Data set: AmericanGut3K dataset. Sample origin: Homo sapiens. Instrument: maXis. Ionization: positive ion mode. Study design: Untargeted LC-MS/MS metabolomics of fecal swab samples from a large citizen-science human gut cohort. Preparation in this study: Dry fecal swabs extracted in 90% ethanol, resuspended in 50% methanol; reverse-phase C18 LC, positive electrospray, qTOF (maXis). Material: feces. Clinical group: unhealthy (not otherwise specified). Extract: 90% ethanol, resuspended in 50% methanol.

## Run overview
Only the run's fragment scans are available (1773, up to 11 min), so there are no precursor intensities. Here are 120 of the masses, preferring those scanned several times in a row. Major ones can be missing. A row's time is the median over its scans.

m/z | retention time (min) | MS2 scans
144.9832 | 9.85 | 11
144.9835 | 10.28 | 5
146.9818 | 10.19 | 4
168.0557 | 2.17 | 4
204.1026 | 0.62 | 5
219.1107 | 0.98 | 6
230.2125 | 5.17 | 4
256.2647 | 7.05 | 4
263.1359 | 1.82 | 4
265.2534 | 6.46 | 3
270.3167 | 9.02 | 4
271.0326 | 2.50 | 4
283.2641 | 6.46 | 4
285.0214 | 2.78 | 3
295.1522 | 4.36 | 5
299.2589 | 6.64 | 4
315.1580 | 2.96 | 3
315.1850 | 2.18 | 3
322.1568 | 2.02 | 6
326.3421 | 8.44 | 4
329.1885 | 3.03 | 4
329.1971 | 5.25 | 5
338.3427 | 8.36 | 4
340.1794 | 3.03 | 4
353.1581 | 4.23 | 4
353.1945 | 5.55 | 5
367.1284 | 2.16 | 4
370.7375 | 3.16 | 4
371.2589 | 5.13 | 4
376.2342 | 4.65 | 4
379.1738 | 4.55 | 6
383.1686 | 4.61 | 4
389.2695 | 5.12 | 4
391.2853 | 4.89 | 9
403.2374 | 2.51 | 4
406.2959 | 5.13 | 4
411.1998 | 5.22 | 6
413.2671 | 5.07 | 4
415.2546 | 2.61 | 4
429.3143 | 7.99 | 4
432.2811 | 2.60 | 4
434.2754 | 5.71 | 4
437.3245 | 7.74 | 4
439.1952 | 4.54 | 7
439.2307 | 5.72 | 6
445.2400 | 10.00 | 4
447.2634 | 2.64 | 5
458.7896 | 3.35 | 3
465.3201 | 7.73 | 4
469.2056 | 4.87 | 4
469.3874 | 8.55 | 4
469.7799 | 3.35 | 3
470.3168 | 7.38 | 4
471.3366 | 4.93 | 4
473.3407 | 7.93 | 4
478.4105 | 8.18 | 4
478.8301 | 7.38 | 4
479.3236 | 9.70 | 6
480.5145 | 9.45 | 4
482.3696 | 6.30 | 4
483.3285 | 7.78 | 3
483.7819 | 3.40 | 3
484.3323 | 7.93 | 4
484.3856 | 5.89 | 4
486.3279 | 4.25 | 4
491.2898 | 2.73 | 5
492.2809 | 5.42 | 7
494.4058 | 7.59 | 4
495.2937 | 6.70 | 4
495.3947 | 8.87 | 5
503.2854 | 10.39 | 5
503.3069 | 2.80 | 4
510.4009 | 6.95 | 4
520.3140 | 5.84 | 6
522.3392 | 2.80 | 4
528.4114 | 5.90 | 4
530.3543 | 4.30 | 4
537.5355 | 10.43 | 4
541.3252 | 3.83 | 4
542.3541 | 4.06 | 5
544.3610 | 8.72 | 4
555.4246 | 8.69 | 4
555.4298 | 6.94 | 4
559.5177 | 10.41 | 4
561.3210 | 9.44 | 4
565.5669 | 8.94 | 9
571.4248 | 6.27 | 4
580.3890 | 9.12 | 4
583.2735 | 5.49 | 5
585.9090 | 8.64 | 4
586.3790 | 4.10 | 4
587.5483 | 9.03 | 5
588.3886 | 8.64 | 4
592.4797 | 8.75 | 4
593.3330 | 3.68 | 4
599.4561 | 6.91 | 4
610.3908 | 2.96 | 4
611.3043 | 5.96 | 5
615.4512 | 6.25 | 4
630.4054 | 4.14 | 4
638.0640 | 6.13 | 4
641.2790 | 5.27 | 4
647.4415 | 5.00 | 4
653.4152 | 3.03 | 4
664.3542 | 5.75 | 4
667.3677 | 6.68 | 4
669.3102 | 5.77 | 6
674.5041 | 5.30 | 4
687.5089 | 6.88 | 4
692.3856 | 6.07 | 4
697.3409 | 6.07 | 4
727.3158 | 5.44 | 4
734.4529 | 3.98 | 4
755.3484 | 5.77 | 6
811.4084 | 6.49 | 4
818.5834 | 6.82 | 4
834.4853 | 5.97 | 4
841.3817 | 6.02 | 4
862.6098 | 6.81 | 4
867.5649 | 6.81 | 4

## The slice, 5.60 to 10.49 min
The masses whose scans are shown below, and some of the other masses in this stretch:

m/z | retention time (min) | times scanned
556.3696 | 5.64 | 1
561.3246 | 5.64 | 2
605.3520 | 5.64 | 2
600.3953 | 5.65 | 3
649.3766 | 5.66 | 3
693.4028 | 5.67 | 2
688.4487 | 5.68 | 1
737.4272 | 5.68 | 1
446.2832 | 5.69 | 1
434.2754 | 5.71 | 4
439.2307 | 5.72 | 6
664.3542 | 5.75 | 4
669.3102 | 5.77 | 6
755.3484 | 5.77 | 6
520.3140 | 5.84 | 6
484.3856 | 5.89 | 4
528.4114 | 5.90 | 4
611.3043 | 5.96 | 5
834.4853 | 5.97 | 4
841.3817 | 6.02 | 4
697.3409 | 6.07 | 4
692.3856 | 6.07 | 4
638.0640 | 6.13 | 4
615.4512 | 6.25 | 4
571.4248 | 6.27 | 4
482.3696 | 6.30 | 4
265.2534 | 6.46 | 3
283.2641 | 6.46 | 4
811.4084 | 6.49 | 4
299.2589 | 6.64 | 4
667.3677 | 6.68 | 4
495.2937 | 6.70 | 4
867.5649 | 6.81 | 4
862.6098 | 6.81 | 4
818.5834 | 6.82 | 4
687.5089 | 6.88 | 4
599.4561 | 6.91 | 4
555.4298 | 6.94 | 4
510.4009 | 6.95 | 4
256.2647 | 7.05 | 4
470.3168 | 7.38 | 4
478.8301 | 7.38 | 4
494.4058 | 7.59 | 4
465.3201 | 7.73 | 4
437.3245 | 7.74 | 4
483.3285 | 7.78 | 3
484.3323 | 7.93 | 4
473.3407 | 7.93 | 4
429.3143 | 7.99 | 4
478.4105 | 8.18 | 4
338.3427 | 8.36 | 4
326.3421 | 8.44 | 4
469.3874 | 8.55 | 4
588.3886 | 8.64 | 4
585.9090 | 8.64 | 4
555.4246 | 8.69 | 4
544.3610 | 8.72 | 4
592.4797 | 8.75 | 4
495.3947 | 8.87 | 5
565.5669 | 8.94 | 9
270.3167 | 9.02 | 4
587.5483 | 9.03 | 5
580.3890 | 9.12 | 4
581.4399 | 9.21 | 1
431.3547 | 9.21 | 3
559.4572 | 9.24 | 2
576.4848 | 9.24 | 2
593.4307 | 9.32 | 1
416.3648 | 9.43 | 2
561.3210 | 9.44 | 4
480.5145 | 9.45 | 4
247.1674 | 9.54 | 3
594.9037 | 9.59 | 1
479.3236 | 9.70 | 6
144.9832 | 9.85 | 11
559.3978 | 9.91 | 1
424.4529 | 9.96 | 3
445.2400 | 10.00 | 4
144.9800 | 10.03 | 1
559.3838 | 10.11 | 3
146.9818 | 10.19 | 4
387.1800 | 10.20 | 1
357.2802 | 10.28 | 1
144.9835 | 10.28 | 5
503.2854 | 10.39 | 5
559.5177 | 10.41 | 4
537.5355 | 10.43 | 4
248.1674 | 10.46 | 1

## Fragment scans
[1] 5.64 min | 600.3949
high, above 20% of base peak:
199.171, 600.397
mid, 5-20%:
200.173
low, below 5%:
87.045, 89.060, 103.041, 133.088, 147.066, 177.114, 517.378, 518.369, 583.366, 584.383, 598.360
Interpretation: Best ion formula, uncertain: C28H58NO12+. This scan alone may not settle the call.

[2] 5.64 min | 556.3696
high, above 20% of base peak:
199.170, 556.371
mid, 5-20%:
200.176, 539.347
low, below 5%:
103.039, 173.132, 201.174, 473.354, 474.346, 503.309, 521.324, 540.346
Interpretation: Best ion formula, uncertain: C26H54NO11+. This scan alone may not settle the call.

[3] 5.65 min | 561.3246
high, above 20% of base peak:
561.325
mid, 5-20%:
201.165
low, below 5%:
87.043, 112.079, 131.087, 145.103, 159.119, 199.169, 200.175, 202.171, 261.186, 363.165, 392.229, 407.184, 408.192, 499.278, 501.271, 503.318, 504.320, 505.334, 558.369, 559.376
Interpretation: Likely CCCCCCCCCC(=O)OCCOCCOCCOCCOCCOCCOCCOCC(=O)O (C26H50O11, [M+Na]+). Confidence 0.71.
Chance of each structure for C26H50O11 [M+Na]+:
  CCCCCCCCCC(=O)OCCOCCOCCOCCOCCOCCOCCOCC(=O)O, p=0.71
  something else, p=0.29
Fragment ions:
  87.043: C4H7O2+
  199.169: C12H23O2+ (piece *CCOC(=O)CCCCCCCCC)
  201.165: C15H21+
  202.171: C15H22+•
  261.186: C17H25O2+
  363.165: C16H27O9+
  561.325: C26H50NaO11+ precursor

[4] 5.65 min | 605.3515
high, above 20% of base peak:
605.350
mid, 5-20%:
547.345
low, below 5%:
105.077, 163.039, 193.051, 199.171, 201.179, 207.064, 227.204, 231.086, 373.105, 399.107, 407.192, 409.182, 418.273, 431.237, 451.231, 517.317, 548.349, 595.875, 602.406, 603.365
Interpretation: Composition C28H54NaO12+; not identified further. This scan alone may not settle the call.

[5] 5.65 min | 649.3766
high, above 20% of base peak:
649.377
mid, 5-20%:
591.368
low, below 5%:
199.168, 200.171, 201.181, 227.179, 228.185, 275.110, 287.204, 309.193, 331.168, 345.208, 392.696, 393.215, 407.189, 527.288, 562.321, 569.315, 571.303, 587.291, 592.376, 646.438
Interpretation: Best ion formula, uncertain: C30H58NaO13+. This scan alone may not settle the call. Confidence 0.74.
Fragment ions:
  199.168: C12H23O2+
  227.179: C17H23+
  345.208: C21H29O4+
  591.368: C28H56NaO11+ loss of C2H2O2
  649.377: C30H58NaO13+ precursor

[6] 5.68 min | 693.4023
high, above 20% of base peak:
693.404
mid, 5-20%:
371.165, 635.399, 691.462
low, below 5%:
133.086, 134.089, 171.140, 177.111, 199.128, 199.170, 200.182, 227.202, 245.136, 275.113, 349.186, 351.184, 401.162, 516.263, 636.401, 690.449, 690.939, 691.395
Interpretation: Best ion formula, uncertain: C32H62NaO14+. This ion alone may not settle the call.

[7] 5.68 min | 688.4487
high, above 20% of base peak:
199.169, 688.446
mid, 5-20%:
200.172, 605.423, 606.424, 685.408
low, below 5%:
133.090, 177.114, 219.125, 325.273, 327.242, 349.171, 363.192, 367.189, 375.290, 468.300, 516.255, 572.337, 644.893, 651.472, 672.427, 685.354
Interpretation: Best ion formula, uncertain: C32H66NO14+. This scan alone may not settle the call. Confidence 0.78.
Fragment ions:
  199.169: C12H23O2+
  606.424: C31H60NO10+
  688.446: C32H66NO14+ precursor

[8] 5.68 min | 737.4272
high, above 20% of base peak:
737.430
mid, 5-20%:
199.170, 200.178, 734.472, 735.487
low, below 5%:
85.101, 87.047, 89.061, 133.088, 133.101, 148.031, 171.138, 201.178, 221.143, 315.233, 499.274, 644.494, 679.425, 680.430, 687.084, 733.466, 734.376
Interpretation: Best ion formula, uncertain: C34H66NaO15+. This ion alone may not settle the call.

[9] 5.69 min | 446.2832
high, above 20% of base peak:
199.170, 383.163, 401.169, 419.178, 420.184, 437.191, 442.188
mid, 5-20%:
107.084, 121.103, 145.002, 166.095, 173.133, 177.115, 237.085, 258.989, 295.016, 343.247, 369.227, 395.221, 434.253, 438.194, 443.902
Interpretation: By mass alone: 173.133 C13H17+. Formula: undetermined. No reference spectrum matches.

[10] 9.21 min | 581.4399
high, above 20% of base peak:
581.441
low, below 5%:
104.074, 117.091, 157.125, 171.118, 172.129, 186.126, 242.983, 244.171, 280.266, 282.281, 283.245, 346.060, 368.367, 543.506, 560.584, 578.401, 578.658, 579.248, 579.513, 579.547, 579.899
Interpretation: Best ion formula, uncertain: C32H62NaO7+. This scan alone may not settle the call.

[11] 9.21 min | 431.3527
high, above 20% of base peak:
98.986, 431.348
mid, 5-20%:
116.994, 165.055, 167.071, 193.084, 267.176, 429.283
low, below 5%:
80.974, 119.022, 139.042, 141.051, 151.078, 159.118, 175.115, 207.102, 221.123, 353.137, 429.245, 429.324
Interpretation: Best ion formula, uncertain: C28H47O3+. This scan alone may not settle the call. Much of the strong signal is not assigned to this ion.

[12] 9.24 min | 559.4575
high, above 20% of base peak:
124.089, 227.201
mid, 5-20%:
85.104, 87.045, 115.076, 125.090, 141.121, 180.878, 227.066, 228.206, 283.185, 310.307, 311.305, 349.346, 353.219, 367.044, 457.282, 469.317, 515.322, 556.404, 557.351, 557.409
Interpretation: Best ion formula, uncertain: C32H63O7+. Confidence 0.61.
Chance of each structure for C32H62O7 [M+H]+:
  CCCCCCCCCCCC(=O)OCCOCCOCCOCCOC(=O)CCCCCCCCCCC, p=0.14
  something else, p=0.86
Fragment ions:
  87.045: C4H7O2+
  227.201: C14H27O2+
  349.346: C24H45O+

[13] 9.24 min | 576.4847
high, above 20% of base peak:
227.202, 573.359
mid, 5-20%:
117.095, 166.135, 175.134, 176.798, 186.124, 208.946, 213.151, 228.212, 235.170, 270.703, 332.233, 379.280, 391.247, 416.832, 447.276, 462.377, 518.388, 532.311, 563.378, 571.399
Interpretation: Best ion formula, uncertain: C32H66NO7+. This scan alone may not settle the call.

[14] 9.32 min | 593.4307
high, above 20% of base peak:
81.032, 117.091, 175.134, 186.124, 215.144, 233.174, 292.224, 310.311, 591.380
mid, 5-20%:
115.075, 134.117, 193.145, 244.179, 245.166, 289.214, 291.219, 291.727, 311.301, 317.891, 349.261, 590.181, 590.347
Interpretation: By mass alone: 134.117 C6H16NO2+, 117.091 C6H13O2+. Formula: undetermined. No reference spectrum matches.

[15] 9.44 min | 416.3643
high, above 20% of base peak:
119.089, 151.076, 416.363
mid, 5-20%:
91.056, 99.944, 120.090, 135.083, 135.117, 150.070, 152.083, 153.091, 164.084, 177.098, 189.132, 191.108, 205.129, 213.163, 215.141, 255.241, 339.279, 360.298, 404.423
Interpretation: By mass alone: 151.076 C9H11O2+, 135.117 C10H15+. Formula: undetermined. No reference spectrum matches.

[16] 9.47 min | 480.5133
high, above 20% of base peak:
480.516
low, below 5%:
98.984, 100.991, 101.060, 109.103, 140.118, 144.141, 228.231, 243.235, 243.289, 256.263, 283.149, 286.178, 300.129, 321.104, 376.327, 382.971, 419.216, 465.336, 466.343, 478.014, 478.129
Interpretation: Best ion formula, uncertain: C32H66NO+.

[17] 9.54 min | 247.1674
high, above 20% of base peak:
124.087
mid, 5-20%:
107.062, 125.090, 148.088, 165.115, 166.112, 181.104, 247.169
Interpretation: Best ion formula, uncertain: C12H19N6+. This scan alone may not settle the call. Confidence 0.89.
Fragment ions:
  124.087: C6H10N3+ loss of C6H9N3

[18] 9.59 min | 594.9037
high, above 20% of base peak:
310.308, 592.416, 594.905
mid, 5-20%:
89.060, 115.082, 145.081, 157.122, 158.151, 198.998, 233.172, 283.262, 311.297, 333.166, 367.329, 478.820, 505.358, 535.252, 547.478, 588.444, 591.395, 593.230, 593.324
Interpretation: By mass alone: 89.060 C4H9O2+. Formula: undetermined. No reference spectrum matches.

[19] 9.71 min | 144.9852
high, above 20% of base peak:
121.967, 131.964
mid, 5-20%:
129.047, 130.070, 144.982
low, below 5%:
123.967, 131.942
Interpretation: Best ion formula, uncertain: C5H2N2NaS+. Much of the strong signal is not assigned to this ion.

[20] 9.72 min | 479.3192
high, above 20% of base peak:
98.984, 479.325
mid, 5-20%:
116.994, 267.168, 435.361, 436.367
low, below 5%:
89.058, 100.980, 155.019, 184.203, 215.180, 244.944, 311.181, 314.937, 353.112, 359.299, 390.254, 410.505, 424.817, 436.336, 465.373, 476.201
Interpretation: Formula: undetermined. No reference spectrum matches.

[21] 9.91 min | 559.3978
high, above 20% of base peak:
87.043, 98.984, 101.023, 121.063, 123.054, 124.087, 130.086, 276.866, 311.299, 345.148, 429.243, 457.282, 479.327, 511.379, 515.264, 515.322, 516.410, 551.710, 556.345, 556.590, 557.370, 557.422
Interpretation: By mass alone: 101.023 C4H5O3+, 87.043 C4H7O2+. Formula: undetermined. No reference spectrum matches.

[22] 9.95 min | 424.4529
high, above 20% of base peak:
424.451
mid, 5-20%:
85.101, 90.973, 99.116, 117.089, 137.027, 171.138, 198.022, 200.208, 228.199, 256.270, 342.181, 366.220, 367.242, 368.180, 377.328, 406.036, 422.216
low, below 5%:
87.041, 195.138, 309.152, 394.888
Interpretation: Best ion formula, uncertain: C28H58NO+. This scan alone may not settle the call.

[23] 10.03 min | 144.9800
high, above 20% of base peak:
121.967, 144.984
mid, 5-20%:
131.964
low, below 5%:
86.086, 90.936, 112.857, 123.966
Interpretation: Likely inorganic or metal-containing ion. Confidence 0.80.

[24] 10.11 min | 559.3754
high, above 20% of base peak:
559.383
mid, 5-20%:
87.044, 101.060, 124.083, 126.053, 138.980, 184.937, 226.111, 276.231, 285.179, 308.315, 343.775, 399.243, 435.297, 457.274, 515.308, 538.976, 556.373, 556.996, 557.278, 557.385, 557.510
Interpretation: By mass alone: 101.060 C5H9O2+, 87.044 C4H7O2+. Formula: undetermined. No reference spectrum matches.

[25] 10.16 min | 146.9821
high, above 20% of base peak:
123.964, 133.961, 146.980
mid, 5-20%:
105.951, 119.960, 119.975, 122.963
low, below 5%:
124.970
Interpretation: Likely inorganic or metal-containing ion. Confidence 0.80.

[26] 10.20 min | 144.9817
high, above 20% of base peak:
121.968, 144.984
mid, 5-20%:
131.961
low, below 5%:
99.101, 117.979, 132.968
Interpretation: Likely inorganic or metal-containing ion. Confidence 0.80.

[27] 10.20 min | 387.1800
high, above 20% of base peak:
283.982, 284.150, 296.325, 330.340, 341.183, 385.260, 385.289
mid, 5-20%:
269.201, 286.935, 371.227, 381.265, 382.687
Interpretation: Best ion formula, uncertain: C20H28NaO6+. This scan alone may not settle the call.

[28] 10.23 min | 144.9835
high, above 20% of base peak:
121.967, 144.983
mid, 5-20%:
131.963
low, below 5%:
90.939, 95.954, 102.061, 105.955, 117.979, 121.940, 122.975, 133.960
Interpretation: Best ion formula, uncertain: C5H2N2NaS+. This scan alone may not settle the call. Much of the strong signal is not assigned to this ion.

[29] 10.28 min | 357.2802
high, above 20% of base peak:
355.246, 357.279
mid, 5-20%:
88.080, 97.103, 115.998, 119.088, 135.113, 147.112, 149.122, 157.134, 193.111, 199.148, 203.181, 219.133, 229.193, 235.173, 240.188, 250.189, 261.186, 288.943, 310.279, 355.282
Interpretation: Composition C24H37O2+; not identified further. This scan alone may not settle the call.

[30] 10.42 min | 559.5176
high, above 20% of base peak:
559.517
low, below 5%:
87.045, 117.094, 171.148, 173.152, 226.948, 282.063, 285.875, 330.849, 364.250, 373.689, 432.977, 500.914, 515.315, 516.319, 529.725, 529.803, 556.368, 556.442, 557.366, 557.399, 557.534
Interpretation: Best ion formula, uncertain: C34H68N2NaO2+. This ion alone may not settle the call.

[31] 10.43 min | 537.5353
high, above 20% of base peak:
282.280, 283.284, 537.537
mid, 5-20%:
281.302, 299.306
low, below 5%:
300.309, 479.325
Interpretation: [M+H]+ of C34H68N2O2; a weak lead is N-[2-(hexadecanoylamino)ethyl]hexadecanamide, CCCCCCCCCCCCCCCC(=O)NCCNC(=O)CCCCCCCCCCCCCCC or something close to it. Confidence 0.59. Likely class: Fatty Acyls. This scan alone may not settle the call.
Fragment ions:
  282.280: C18H36NO+
  299.306: C18H39N2O+
  537.537: C34H69N2O2+ precursor

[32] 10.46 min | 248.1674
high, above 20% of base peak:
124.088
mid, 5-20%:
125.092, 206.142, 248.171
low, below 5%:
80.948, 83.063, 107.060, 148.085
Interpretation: Candidate ion formulas, none certain: C12H26NO2S+ 0.13. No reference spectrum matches.

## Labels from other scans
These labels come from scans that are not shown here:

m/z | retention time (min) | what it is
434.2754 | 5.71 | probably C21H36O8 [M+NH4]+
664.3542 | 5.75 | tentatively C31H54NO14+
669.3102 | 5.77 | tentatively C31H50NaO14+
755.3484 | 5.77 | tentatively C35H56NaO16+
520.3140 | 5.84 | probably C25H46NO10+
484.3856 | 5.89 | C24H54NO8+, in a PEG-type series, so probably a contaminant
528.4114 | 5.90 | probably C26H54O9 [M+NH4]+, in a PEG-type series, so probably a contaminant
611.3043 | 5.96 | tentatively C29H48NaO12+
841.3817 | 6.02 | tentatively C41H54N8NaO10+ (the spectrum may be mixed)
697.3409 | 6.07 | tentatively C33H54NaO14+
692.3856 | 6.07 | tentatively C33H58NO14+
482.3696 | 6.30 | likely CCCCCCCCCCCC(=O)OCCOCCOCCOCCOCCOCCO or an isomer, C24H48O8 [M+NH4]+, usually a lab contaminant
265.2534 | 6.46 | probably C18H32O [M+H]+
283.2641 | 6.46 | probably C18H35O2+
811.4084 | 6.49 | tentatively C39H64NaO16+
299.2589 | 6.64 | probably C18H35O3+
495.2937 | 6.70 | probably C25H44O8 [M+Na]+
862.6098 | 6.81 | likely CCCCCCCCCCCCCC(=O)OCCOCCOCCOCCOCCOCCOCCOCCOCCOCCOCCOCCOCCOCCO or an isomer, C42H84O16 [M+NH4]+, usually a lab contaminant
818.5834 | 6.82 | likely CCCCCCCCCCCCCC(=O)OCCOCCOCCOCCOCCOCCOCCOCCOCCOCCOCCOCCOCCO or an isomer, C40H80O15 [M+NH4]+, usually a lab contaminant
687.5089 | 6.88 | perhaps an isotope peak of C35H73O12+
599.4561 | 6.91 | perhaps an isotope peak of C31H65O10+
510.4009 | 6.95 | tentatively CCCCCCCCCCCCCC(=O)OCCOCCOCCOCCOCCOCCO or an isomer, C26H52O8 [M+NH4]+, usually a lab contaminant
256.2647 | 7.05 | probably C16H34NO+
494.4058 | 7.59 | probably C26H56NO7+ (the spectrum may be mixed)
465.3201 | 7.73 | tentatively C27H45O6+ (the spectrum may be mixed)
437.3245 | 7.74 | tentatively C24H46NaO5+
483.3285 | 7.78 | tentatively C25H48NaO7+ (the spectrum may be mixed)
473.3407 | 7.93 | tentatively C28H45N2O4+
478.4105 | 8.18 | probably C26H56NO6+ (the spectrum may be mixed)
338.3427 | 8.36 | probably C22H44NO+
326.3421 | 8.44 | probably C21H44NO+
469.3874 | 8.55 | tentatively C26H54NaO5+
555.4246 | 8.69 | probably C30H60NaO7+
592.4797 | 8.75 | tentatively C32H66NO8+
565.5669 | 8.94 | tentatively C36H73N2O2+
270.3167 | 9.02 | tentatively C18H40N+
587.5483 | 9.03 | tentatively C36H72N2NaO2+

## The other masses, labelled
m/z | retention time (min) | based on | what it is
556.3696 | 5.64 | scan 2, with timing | probably [M+NH4]+ of the molecule that gives 561.3246 (likely CCCCCCCCCC(=O)OCCOCCOCCOCCOCCOCCOCCOCC(=O)O), usually a lab contaminant
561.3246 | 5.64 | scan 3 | likely CCCCCCCCCC(=O)OCCOCCOCCOCCOCCOCCOCCOCC(=O)O, C26H50O11 [M+Na]+, usually a lab contaminant
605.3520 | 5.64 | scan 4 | probably C28H54NaO12+, in a PEG-type series, so probably a contaminant
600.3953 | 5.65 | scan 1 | tentatively C28H58NO12+
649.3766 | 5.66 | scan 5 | tentatively C30H58NaO13+, in a PEG-type series, so probably a contaminant
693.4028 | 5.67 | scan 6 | tentatively C32H62NaO14+, in a PEG-type series, so probably a contaminant
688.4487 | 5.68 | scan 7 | tentatively C32H66NO14+
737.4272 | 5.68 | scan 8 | tentatively C34H66NaO15+, in a PEG-type series, so probably a contaminant
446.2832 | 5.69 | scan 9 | unknown
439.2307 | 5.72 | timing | probably [M+Na]+ of the molecule that gives 434.2754 (C21H36O8)
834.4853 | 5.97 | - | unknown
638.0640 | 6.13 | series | likely an ethoxylated polymer, in a series 44.026 Da apart in neutral mass
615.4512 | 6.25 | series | likely an ethoxylated polymer, in a series 44.026 Da apart in neutral mass
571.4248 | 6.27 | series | likely an ethoxylated polymer, in a series 44.026 Da apart in neutral mass
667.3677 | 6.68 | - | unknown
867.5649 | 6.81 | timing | probably [M+Na]+ of the molecule that gives 862.6098 (C42H84O16), usually a lab contaminant
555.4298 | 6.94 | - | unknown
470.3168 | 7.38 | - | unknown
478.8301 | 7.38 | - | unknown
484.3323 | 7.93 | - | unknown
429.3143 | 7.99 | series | likely an ethoxylated polymer, in a series 44.026 Da apart in neutral mass
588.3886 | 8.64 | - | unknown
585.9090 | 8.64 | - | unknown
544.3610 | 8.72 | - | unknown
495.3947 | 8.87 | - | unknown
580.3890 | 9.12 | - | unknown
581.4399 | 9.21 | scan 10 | tentatively C32H62NaO7+
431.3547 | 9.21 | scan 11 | tentatively C28H47O3+ (the spectrum may be mixed)
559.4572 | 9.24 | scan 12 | tentatively C32H63O7+
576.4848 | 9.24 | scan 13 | tentatively C32H66NO7+
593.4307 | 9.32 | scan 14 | unknown
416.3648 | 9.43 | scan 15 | unknown
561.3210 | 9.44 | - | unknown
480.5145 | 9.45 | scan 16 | tentatively C32H66NO+
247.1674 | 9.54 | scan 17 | tentatively C12H19N6+
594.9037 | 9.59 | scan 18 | unknown
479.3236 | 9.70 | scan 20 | unknown
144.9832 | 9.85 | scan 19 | tentatively C5H2N2NaS+ (the spectrum may be mixed)
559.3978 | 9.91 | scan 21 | unknown
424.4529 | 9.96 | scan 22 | tentatively C28H58NO+
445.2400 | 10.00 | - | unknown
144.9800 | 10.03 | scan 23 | probably an inorganic or metal-containing ion
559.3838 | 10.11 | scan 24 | unknown
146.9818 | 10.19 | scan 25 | probably an inorganic or metal-containing ion
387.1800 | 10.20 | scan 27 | tentatively C20H28NaO6+
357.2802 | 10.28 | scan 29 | probably C24H37O2+
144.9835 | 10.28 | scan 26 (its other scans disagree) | probably an inorganic or metal-containing ion
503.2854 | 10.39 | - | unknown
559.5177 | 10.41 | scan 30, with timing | probably [M+Na]+ of the molecule that gives 537.5355 (tentatively N-[2-(hexadecanoylamino)ethyl]hexadecanamide or an isomer), usually a lab contaminant
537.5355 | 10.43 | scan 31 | tentatively N-[2-(hexadecanoylamino)ethyl]hexadecanamide or an isomer, C34H68N2O2 [M+H]+, usually a lab contaminant
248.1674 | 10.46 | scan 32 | unknown

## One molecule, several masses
- At 5.64 min, 2 masses probably come from one molecule, likely CCCCCCCCCC(=O)OCCOCCOCCOCCOCCOCCOCCOCC(=O)O (C26H50O11), usually a lab contaminant: 561.3246 [M+Na]+ and 556.3696 [M+NH4]+.
- At 5.71 min, 2 masses probably come from one molecule, C21H36O8: 434.2754 [M+NH4]+ and 439.2307 [M+Na]+.
- At 6.81 min, 2 masses probably come from one molecule, likely CCCCCCCCCCCCCC(=O)OCCOCCOCCOCCOCCOCCOCCOCCOCCOCCOCCOCCOCCOCCO or an isomer (C42H84O16), usually a lab contaminant: 862.6098 [M+NH4]+ and 867.5649 [M+Na]+.
- At 10.43 min, 2 masses probably come from one molecule, tentatively N-[2-(hexadecanoylamino)ethyl]hexadecanamide or an isomer (C34H68N2O2), usually a lab contaminant: 537.5355 [M+H]+ and 559.5177 [M+Na]+.